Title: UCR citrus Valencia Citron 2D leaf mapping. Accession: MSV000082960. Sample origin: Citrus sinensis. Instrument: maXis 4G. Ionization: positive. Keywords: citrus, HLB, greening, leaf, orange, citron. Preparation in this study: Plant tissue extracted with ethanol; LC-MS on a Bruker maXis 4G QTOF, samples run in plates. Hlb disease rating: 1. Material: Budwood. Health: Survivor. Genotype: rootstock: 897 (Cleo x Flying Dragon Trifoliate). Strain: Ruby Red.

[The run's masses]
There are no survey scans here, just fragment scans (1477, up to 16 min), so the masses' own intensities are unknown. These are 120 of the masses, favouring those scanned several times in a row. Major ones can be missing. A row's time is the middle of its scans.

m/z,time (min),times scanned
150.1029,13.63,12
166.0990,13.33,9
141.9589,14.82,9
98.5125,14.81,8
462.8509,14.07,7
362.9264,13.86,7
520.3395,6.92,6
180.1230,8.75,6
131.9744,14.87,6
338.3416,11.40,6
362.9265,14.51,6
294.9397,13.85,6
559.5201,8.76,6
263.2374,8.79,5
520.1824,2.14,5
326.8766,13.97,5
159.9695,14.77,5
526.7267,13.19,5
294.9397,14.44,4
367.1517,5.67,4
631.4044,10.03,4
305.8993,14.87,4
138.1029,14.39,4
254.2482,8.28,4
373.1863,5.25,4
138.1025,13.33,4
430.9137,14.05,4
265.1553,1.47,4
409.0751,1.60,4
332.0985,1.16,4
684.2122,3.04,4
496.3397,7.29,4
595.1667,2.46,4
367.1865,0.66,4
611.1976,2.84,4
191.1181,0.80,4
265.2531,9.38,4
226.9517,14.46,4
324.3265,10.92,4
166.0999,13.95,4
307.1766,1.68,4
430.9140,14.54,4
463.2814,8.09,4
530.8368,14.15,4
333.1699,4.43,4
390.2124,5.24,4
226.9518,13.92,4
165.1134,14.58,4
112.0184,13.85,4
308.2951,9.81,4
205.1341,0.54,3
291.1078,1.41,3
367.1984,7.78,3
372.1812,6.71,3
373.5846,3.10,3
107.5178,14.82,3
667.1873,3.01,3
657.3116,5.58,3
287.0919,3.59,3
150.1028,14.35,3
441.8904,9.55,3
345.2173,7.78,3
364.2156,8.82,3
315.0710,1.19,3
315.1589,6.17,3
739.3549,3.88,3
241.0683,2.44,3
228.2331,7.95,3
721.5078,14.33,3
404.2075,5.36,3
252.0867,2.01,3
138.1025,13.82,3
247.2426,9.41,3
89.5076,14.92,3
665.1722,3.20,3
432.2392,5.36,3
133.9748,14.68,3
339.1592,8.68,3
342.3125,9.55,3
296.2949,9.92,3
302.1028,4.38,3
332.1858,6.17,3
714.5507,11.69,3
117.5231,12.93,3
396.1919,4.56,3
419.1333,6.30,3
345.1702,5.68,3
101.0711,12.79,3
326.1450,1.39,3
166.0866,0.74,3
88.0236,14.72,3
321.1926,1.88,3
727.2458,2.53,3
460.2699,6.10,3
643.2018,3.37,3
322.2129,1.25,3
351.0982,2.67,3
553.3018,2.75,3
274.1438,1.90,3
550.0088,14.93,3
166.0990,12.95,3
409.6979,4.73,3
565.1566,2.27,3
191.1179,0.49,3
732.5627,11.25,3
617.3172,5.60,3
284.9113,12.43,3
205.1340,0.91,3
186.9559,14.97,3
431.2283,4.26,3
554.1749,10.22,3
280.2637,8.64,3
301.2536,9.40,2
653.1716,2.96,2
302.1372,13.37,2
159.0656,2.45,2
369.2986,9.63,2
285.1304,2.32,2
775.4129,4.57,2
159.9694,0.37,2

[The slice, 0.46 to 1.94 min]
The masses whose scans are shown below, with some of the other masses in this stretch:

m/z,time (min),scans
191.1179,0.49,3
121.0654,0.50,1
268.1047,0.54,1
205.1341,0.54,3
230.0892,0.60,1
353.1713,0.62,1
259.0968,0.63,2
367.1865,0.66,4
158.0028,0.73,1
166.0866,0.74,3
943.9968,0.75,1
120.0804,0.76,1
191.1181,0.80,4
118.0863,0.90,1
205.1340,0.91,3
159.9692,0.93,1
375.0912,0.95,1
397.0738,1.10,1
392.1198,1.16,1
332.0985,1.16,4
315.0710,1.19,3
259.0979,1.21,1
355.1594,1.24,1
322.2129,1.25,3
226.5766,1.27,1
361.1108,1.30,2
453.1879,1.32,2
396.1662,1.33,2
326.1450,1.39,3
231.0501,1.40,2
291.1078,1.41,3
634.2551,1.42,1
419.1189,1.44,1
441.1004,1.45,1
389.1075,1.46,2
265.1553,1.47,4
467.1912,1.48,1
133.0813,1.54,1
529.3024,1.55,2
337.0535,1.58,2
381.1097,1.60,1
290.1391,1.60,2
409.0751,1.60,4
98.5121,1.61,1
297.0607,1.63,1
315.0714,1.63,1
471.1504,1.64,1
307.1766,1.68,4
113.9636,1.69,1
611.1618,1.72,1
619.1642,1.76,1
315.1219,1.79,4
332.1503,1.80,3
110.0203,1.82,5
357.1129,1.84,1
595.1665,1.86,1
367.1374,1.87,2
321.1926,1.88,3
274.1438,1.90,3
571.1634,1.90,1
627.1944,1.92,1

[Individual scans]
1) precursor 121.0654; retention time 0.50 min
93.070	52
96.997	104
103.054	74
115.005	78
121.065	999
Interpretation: Ion formula probably C8H9O+.

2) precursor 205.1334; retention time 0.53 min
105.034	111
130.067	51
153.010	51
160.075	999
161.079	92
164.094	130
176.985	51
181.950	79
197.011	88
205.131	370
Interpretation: Ion C12H17N2O+, likely [M+H]+ of C12H16N2O; structure open. (p = 0.97).
Peak assignments:
  160.075 C10H10NO+ loss of C2H7N
  130.067 C9H8N+ loss of C3H9NO
  105.034 C7H5O+ loss of C5H12N2
Possible structures for C12H16N2O [M+H]+ (probability):
  Bufotenine, CN(C)CCc1c[nH]c2ccc(O)cc12 26%
  Psilocin, CN(C)CCc1c[nH]c2cccc(O)c12 5%
  none of these 69%

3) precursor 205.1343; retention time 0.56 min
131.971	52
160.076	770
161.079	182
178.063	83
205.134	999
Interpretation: Ion C12H17N2O+, likely [M+H]+ of C12H16N2O; structure open. (p = 0.95). Likely class: Indoles and derivatives.
Peak assignments:
  205.134 precursor
  160.076 C10H10NO+ loss of C2H7N
Possible structures for C12H16N2O [M+H]+ (probability):
  Bufotenine, CN(C)CCc1c[nH]c2ccc(O)cc12 16%
  Psilocin, CN(C)CCc1c[nH]c2cccc(O)c12 7%
  5-Methoxygramine, COc1ccc2[nH]cc(CN(C)C)c2c1 5%
  none of these 72%

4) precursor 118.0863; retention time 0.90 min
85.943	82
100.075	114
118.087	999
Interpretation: The ion is C5H12NO2+. (p = 1.00).
Peak assignments:
  118.087 precursor
  100.075 C5H10NO+ loss of H2O

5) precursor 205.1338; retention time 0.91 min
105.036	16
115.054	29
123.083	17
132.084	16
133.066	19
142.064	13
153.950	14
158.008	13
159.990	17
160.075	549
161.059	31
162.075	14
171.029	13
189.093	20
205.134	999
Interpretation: Ion C12H17N2O+, likely [M+H]+ of C12H16N2O; structure open. (p = 0.93). Likely class: Indoles and derivatives.
Peak assignments:
  205.134 precursor
  160.075 C10H10NO+ loss of C2H7N
  115.054 C9H7+ loss of C3H10N2O

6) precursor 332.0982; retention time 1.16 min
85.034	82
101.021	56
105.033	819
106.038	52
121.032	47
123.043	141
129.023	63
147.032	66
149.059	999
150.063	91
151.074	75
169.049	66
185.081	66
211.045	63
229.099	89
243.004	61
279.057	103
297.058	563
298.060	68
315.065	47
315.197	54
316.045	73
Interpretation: Ion C13H18NO9+, likely [M+NH4]+ of C13H14O9; structure open. (p = 0.95).
Peak assignments:
  297.058 C13H13O8+ loss of H2O + NH3
  211.045 C6H11O8+ loss of C7H7NO
  185.081 C9H13O4+ loss of C4H5NO5
  169.049 C8H9O4+ loss of C5H9NO5
  151.074 C9H11O2+ loss of C4H7NO7
  149.059 C9H9O2+ loss of C4H9NO7
  105.033 C7H5O+
Possible structures for C13H14O9 [M+NH4]+ (probability):
  2-benzoyloxy-3,4,5-trihydroxyhexanedioic acid, O=C(OC(C(=O)O)C(O)C(O)C(O)C(=O)O)c1ccccc1 50%
  O=C(OC(C(O)C(=O)O)C(O)C(O)C(=O)O)c1ccccc1 (in silico) 4%
  none of these 46%

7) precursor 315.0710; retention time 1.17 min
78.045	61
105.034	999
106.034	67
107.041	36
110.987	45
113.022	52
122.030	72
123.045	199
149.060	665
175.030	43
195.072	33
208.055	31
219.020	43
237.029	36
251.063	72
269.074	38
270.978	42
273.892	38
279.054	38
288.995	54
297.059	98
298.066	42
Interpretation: Elutes with scan 6, and together they fit one molecule, C13H14O9, as [M+NH4]+ there and [M+H]+ here. The ion is then C13H15O9+.
Peak assignments:
  297.059 C13H13O8+ loss of H2O
  149.060 C9H9O2+ loss of C4H6O7
  123.045 C7H7O2+ loss of C6H8O7
  105.034 C7H5O+

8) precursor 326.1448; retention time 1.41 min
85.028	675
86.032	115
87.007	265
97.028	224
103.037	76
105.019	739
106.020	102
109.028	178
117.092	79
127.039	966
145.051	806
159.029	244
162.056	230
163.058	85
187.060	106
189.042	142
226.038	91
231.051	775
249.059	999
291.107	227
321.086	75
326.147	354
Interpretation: The ion is C12H24NO9+. (p = 0.99). Likely class: Organooxygen compounds.
Peak assignments:
  326.147 precursor
  291.107 C12H19O8+ loss of H2O + NH3
  249.059 C9H13O8+
  231.051 C9H11O7+
  162.056 C9H8NO2+
  159.029 C6H7O5+
  145.051 C6H9O4+ loss of C6H15NO5
  127.039 C6H7O3+
  117.092 C6H13O2+
  109.028 C6H5O2+
  105.019 C3H5O4+
  97.028 C5H5O2+
  87.007 C3H3O3+
  85.028 C4H5O2+

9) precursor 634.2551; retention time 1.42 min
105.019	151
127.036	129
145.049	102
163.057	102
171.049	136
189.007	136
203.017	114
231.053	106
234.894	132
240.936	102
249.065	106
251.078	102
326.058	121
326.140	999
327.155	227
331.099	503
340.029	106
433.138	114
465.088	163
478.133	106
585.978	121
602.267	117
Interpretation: Ion C24H44NO18+, likely [2M+NH4]+ of C12H20O9; structure open. This ion alone may not settle the call. (p = 0.92).
Peak assignments:
  340.029 C13H10NO10+
  331.099 C21H15O4+
  326.140 C19H20NO4+
  251.078 C9H15O8+
  203.017 C7H7O7+
  171.049 C4H11O7+
  145.049 C6H9O4+
  105.019 C3H5O4+

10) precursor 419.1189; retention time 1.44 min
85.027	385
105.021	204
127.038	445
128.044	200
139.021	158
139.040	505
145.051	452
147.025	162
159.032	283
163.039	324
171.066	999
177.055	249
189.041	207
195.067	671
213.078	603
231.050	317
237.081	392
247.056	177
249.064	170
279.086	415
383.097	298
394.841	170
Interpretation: Ion C17H23O12+, likely [M+H]+ of C17H22O12; structure open. (p = 0.95). Likely class: Organooxygen compounds.
Peak assignments:
  383.097 C17H19O10+ loss of 2 H2O
  279.086 C14H15O6+ loss of C3H8O6
  231.050 C9H11O7+ loss of C8H12O5
  195.067 C10H11O4+
  177.055 C10H9O3+
  171.066 C8H11O4+
  163.039 C9H7O3+
  145.051 C6H9O4+
  139.040 C7H7O3+
  127.038 C6H7O3+
  85.027 C4H5O2+
Possible structures for C17H22O12 [M+H]+ (probability):
  COc1cc(OC2OC(COC(=O)CC(=O)O)C(O)C(O)C2O)cc(OC)c1O (in silico) 10%
  COc1cc(OC2OC(COC(=O)CC(=O)O)C(O)C(O)C2O)cc(O)c1OC (in silico) 3%
  none of these 87%

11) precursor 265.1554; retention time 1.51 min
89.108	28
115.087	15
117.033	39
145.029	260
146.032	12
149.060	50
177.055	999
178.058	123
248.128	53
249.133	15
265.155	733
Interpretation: Feruloylputrescine, C14H20N2O3, [M+H]+, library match (level 2). SMILES COc1cc(C=CC(=O)NCCCCN)ccc1O. (Cinnamic acids and derivatives).
Peak assignments:
  265.155 precursor
  248.128 C14H18NO3+ loss of NH3
  177.055 C10H9O3+ feruloyl acylium
  149.060 C9H9O2+ (*C=Cc1ccc(O)c(OC)c1)
  145.029 C9H5O2+
  117.033 C8H5O+ loss of C6H16N2O2
  115.087 C5H11N2O+ (*C(=O)NCCCCN)
  89.108 C4H13N2+ (*NCCCCN)

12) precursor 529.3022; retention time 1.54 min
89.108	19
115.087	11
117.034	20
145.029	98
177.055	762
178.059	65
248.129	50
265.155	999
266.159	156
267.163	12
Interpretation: Elutes with scan 11, and together they fit one molecule, C14H20N2O3, as [M+H]+ there and [2M+H]+ here. That would make the ion C28H41N4O6+.
Peak assignments:
  265.155 C14H21N2O3+
  248.129 C14H18NO3+
  177.055 C10H9O3+
  145.029 C9H5O2+

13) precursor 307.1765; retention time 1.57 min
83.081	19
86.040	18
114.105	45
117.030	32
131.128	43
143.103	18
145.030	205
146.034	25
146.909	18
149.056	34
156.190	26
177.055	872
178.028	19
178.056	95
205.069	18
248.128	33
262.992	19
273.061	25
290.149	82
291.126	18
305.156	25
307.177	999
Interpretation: Likely Feruloyl agmatine, COc1cc(C=CC(=O)NCCCCNC(=N)N)ccc1O or a close isomer (C15H22N4O3, [M+H]+). (p = 0.73). Likely class: Cinnamic acids and derivatives. This scan alone may not settle the call.
Peak assignments:
  307.177 precursor
  290.149 C15H20N3O3+ loss of NH3
  177.055 C10H9O3+ loss of C5H14N4
  131.128 C5H15N4+ loss of C10H8O3
Possible structures for C15H22N4O3 [M+H]+ (probability):
  Feruloyl agmatine, COc1cc(C=CC(=O)NCCCCNC(=N)N)ccc1O 24%
  none of these 76%

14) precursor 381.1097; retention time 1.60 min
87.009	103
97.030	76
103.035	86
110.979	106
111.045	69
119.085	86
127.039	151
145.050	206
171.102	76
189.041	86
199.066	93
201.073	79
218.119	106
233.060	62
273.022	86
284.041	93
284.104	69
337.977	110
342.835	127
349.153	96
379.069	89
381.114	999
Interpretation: Low-mass fragments fit 111.045 C6H7O2+, 87.009 C3H3O3+. No confident formula. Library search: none.

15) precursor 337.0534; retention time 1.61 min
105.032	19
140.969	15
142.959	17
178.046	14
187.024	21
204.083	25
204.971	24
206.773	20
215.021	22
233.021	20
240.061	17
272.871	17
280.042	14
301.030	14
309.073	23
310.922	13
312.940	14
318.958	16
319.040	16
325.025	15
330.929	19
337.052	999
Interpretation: The ion is C13H14NaO9+. This ion alone may not settle the call.

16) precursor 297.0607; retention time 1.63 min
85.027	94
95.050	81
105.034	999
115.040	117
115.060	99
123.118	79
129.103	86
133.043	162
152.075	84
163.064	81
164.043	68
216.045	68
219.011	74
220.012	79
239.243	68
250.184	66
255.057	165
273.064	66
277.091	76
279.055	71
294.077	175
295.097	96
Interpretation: Ion formula probably C13H13O8+. This scan alone may not settle the call. (p = 0.73).
Peak assignments:
  115.040 C5H7O3+ loss of C8H6O5
  105.034 C7H5O+ loss of C6H8O7
  95.050 C6H7O+
  85.027 C4H5O2+
Possible structures for C13H12O8 [M+H]+ (probability):
  2-(2-benzoyloxy-2-oxoethyl)-2-hydroxybutanedioic acid, O=C(O)CC(O)(CC(=O)OC(=O)c1ccccc1)C(=O)O 7%
  2-benzoyloxypropane-1,2,3-tricarboxylic acid, O=C(O)CC(CC(=O)O)(OC(=O)c1ccccc1)C(=O)O 5%
  none of these 88%

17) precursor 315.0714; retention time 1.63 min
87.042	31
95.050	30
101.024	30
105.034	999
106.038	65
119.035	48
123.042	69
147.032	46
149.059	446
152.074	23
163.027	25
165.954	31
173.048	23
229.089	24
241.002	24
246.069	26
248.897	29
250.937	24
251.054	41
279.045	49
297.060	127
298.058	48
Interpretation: [M+H]+ of C13H14O9; best candidate, uncertain: 2-benzoyloxy-3,4,5-trihydroxyhexanedioic acid, O=C(OC(C(=O)O)C(O)C(O)C(O)C(=O)O)c1ccccc1. (p = 0.62).
Peak assignments:
  297.060 C13H13O8+ loss of H2O
  251.054 C12H11O6+ loss of CH2O2 + H2O
  149.059 C9H9O2+ loss of C4H6O7
  119.035 C4H7O4+ loss of C9H8O5
  105.034 C7H5O+
Possible structures for C13H14O9 [M+H]+ (probability):
  2-benzoyloxy-3,4,5-trihydroxyhexanedioic acid, O=C(OC(C(=O)O)C(O)C(O)C(O)C(=O)O)c1ccccc1 62%
  none of these 38%

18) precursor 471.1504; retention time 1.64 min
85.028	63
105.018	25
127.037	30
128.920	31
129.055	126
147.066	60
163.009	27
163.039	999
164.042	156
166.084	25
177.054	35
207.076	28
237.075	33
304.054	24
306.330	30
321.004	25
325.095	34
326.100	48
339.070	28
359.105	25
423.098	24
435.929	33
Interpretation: Ion C21H27O12+, likely [M+H]+ of C21H26O12; structure open. (p = 0.90).
Peak assignments:
  163.039 C9H7O3+
  147.066 C6H11O4+
  129.055 C6H9O3+
  85.028 C4H5O2+
Possible structures for C21H26O12 [M+H]+ (probability):
  CC1OC(OCC2OC(Oc3ccc4ccc(=O)oc4c3)C(O)C(O)C2O)C(O)C(O)C1O 43%
  CC1OC(OC2C(Oc3ccc4ccc(=O)oc4c3)OC(CO)C(O)C2O)C(O)C(O)C1O 6%
  none of these 51%

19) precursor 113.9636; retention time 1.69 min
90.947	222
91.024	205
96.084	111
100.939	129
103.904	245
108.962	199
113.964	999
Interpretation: Reads as inorganic or metal-containing ion. This scan alone may not settle the call. (p = 0.69)

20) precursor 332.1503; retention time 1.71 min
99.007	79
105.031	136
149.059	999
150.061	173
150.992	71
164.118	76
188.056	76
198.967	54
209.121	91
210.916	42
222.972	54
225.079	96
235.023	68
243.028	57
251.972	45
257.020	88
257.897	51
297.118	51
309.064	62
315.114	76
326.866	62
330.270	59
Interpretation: [M+NH4]+ of C18H18O5; best candidate, uncertain: Diethylene glycol dibenzoate, O=C(OCCOCCOC(=O)c1ccccc1)c1ccccc1. This spectrum alone may not be enough to confirm it. (p = 0.52).
Peak assignments:
  188.056 C7H10NO5+ loss of C11H12
  149.059 C9H9O2+ loss of C9H13NO3
  99.007 C4H3O3+
Possible structures for C18H18O5 [M+NH4]+ (probability):
  Diethylene glycol dibenzoate, O=C(OCCOCCOC(=O)c1ccccc1)c1ccccc1 52%
  none of these 48%

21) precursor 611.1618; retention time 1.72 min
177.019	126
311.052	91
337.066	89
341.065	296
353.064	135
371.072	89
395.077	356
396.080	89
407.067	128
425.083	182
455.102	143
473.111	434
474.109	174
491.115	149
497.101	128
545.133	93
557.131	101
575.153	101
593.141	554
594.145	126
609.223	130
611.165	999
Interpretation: The ion is C27H31O16+.

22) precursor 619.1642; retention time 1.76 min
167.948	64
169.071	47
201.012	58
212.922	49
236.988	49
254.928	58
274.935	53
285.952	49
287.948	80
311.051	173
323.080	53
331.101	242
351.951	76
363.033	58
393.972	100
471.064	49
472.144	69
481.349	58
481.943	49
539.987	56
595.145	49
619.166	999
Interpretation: Ion formula probably C27H32NaO15+. This scan alone may not settle the call. (p = 0.85).
Peak assignments:
  619.166 precursor
  323.080 C8H19O13+
  236.988 C6H5O10+
  169.071 C5H13O6+

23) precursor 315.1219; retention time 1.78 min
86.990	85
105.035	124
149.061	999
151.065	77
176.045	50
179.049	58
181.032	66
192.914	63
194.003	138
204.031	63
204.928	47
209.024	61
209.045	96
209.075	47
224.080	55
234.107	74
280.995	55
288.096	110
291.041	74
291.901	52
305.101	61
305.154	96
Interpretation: [M+H]+ of C18H18O5; best candidate, uncertain: Diethylene glycol dibenzoate, O=C(OCCOCCOC(=O)c1ccccc1)c1ccccc1. This scan alone may not settle the call. (p = 0.53).
Peak assignments:
  209.045 C10H9O5+ loss of C8H10
  179.049 C13H7O+ loss of C5H12O4
  149.061 C9H9O2+ loss of C9H10O3
  105.035 C7H5O+
Possible structures for C18H18O5 [M+H]+ (probability):
  Diethylene glycol dibenzoate, O=C(OCCOCCOC(=O)c1ccccc1)c1ccccc1 53%
  none of these 47%

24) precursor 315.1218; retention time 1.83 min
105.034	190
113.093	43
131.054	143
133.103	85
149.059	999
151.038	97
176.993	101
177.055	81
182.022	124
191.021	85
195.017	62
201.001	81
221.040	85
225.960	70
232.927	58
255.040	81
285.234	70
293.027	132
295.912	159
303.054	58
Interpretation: Ion C18H19O5+, likely [M+H]+ of C18H18O5; structure open. This scan alone may not settle the call. (p = 0.76).
Peak assignments:
  177.055 C10H9O3+ loss of C8H10O2
  151.038 C8H7O3+ loss of C10H12O2
  149.059 C9H9O2+ loss of C9H10O3
  133.103 C10H13+ loss of C8H6O5
  105.034 C7H5O+
Possible structures for C18H18O5 [M+H]+ (probability):
  Diethylene glycol dibenzoate, O=C(OCCOCCOC(=O)c1ccccc1)c1ccccc1 22%
  none of these 78%

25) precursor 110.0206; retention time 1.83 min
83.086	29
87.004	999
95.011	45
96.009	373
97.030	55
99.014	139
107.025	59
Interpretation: Reads as inorganic or metal-containing ion. This scan alone may not settle the call. (p = 0.90)

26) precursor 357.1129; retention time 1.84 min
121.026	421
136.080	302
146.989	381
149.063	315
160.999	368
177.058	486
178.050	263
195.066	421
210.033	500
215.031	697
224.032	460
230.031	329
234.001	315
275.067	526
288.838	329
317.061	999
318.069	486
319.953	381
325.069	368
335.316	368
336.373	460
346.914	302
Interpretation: Ion formula probably C14H22NaO9+. This scan alone may not settle the call.

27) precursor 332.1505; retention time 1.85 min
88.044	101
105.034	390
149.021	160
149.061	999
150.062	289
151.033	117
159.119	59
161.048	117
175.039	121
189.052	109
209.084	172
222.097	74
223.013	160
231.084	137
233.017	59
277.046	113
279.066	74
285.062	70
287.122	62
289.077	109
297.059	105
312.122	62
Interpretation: Ion formula probably C18H22NO5+. This spectrum alone may not be enough to confirm it. (p = 0.55).
Peak assignments:
  175.039 C10H7O3+ loss of C8H15NO2
  149.061 C9H9O2+ loss of C9H13NO3
  105.034 C7H5O+
Possible structures for C18H18O5 [M+NH4]+ (probability):
  Diethylene glycol dibenzoate, O=C(OCCOCCOC(=O)c1ccccc1)c1ccccc1 52%
  none of these 48%

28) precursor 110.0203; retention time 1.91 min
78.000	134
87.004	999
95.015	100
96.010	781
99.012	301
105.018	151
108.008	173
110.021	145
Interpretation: Reads as inorganic or metal-containing ion. This scan alone may not settle the call. (p = 0.90)

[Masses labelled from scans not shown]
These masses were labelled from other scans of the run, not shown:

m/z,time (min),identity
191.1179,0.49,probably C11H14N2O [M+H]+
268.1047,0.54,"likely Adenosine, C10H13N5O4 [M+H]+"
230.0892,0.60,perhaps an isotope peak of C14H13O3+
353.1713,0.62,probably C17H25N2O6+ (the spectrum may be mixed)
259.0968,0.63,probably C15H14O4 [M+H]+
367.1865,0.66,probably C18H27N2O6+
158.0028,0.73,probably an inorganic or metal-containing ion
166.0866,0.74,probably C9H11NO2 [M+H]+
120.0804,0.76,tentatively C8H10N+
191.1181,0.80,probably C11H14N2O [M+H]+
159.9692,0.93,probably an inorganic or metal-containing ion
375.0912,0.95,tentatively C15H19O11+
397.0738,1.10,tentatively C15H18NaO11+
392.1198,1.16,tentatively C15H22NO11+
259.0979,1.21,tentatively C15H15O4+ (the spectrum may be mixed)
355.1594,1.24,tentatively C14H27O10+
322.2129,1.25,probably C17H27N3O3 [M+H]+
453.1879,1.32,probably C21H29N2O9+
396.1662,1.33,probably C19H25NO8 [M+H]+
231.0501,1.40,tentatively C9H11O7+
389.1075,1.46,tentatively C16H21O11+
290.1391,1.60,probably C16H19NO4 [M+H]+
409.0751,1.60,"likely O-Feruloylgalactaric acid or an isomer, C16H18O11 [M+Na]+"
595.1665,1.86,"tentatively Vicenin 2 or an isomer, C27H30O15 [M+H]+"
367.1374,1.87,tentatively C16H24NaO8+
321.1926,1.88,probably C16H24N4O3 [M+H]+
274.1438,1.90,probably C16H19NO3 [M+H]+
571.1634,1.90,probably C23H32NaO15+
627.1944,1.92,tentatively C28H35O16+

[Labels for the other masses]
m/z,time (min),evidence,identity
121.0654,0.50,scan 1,tentatively C8H9O+
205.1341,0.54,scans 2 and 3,probably C12H16N2O [M+H]+
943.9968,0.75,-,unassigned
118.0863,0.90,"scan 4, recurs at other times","C5H12NO2+ (perhaps background, or a peak's tail)"
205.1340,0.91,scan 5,probably C12H16N2O [M+H]+
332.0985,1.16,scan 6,probably C13H14O9 [M+NH4]+
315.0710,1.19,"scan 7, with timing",probably [M+H]+ of the molecule that gives 332.0985 (C13H14O9)
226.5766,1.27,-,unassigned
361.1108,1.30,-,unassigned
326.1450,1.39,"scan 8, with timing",probably [M+NH4]+ of the molecule that gives 634.2551 (C12H20O9)
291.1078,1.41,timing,probably [M+H-H2O]+ of the molecule that gives 634.2551 (C12H20O9)
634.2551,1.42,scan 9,probably C12H20O9 [2M+NH4]+
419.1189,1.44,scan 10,probably C17H22O12 [M+H]+
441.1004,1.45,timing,probably [M+Na]+ of the molecule that gives 419.1189 (C17H22O12)
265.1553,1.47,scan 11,"putatively Feruloylputrescine, C14H20N2O3 [M+H]+"
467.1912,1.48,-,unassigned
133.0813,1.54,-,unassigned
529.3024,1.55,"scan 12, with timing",probably [2M+H]+ of the molecule that gives 265.1553 (putatively Feruloylputrescine)
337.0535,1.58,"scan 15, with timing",probably [M+Na]+ of the molecule that gives 315.0714 (C13H14O9)
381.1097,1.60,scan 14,unassigned
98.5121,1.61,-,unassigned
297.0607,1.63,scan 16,tentatively C13H13O8+
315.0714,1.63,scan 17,"tentatively 2-benzoyloxy-3,4,5-trihydroxyhexanedioic acid, C13H14O9 [M+H]+"
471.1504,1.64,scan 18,probably C21H26O12 [M+H]+
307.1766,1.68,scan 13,"likely Feruloyl agmatine or an isomer, C15H22N4O3 [M+H]+"
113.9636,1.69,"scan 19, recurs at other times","probably an inorganic or metal-containing ion (perhaps background, or a peak's tail)"
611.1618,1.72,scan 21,probably C27H31O16+
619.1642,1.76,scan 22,tentatively C27H32NaO15+
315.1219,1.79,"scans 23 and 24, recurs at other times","tentatively Diethylene glycol dibenzoate, C18H18O5 [M+H]+, usually a lab contaminant (perhaps background, or a peak's tail)"
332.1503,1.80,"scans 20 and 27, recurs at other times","tentatively Diethylene glycol dibenzoate, C18H18O5 [M+NH4]+, usually a lab contaminant (perhaps background, or a peak's tail)"
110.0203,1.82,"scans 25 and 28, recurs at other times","probably an inorganic or metal-containing ion (perhaps background, or a peak's tail)"
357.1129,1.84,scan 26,tentatively C14H22NaO9+

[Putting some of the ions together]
- At 1.16 min, 2 masses probably come from one molecule, C13H14O9: 332.0985 [M+NH4]+ and 315.0710 [M+H]+.
- At 1.42 min, 3 masses probably come from one molecule, C12H20O9: 634.2551 [2M+NH4]+, 326.1450 [M+NH4]+ and 291.1078 [M+H-H2O]+.
- At 1.44 min, 2 masses probably come from one molecule, C17H22O12: 419.1189 [M+H]+ and 441.1004 [M+Na]+.
- At 1.47 min, 2 masses probably come from one molecule, putatively Feruloylputrescine (C14H20N2O3): 265.1553 [M+H]+ and 529.3024 [2M+H]+.
- At 1.63 min, 2 masses probably come from one molecule, tentatively 2-benzoyloxy-3,4,5-trihydroxyhexanedioic acid (C13H14O9): 315.0714 [M+H]+ and 337.0535 [M+Na]+.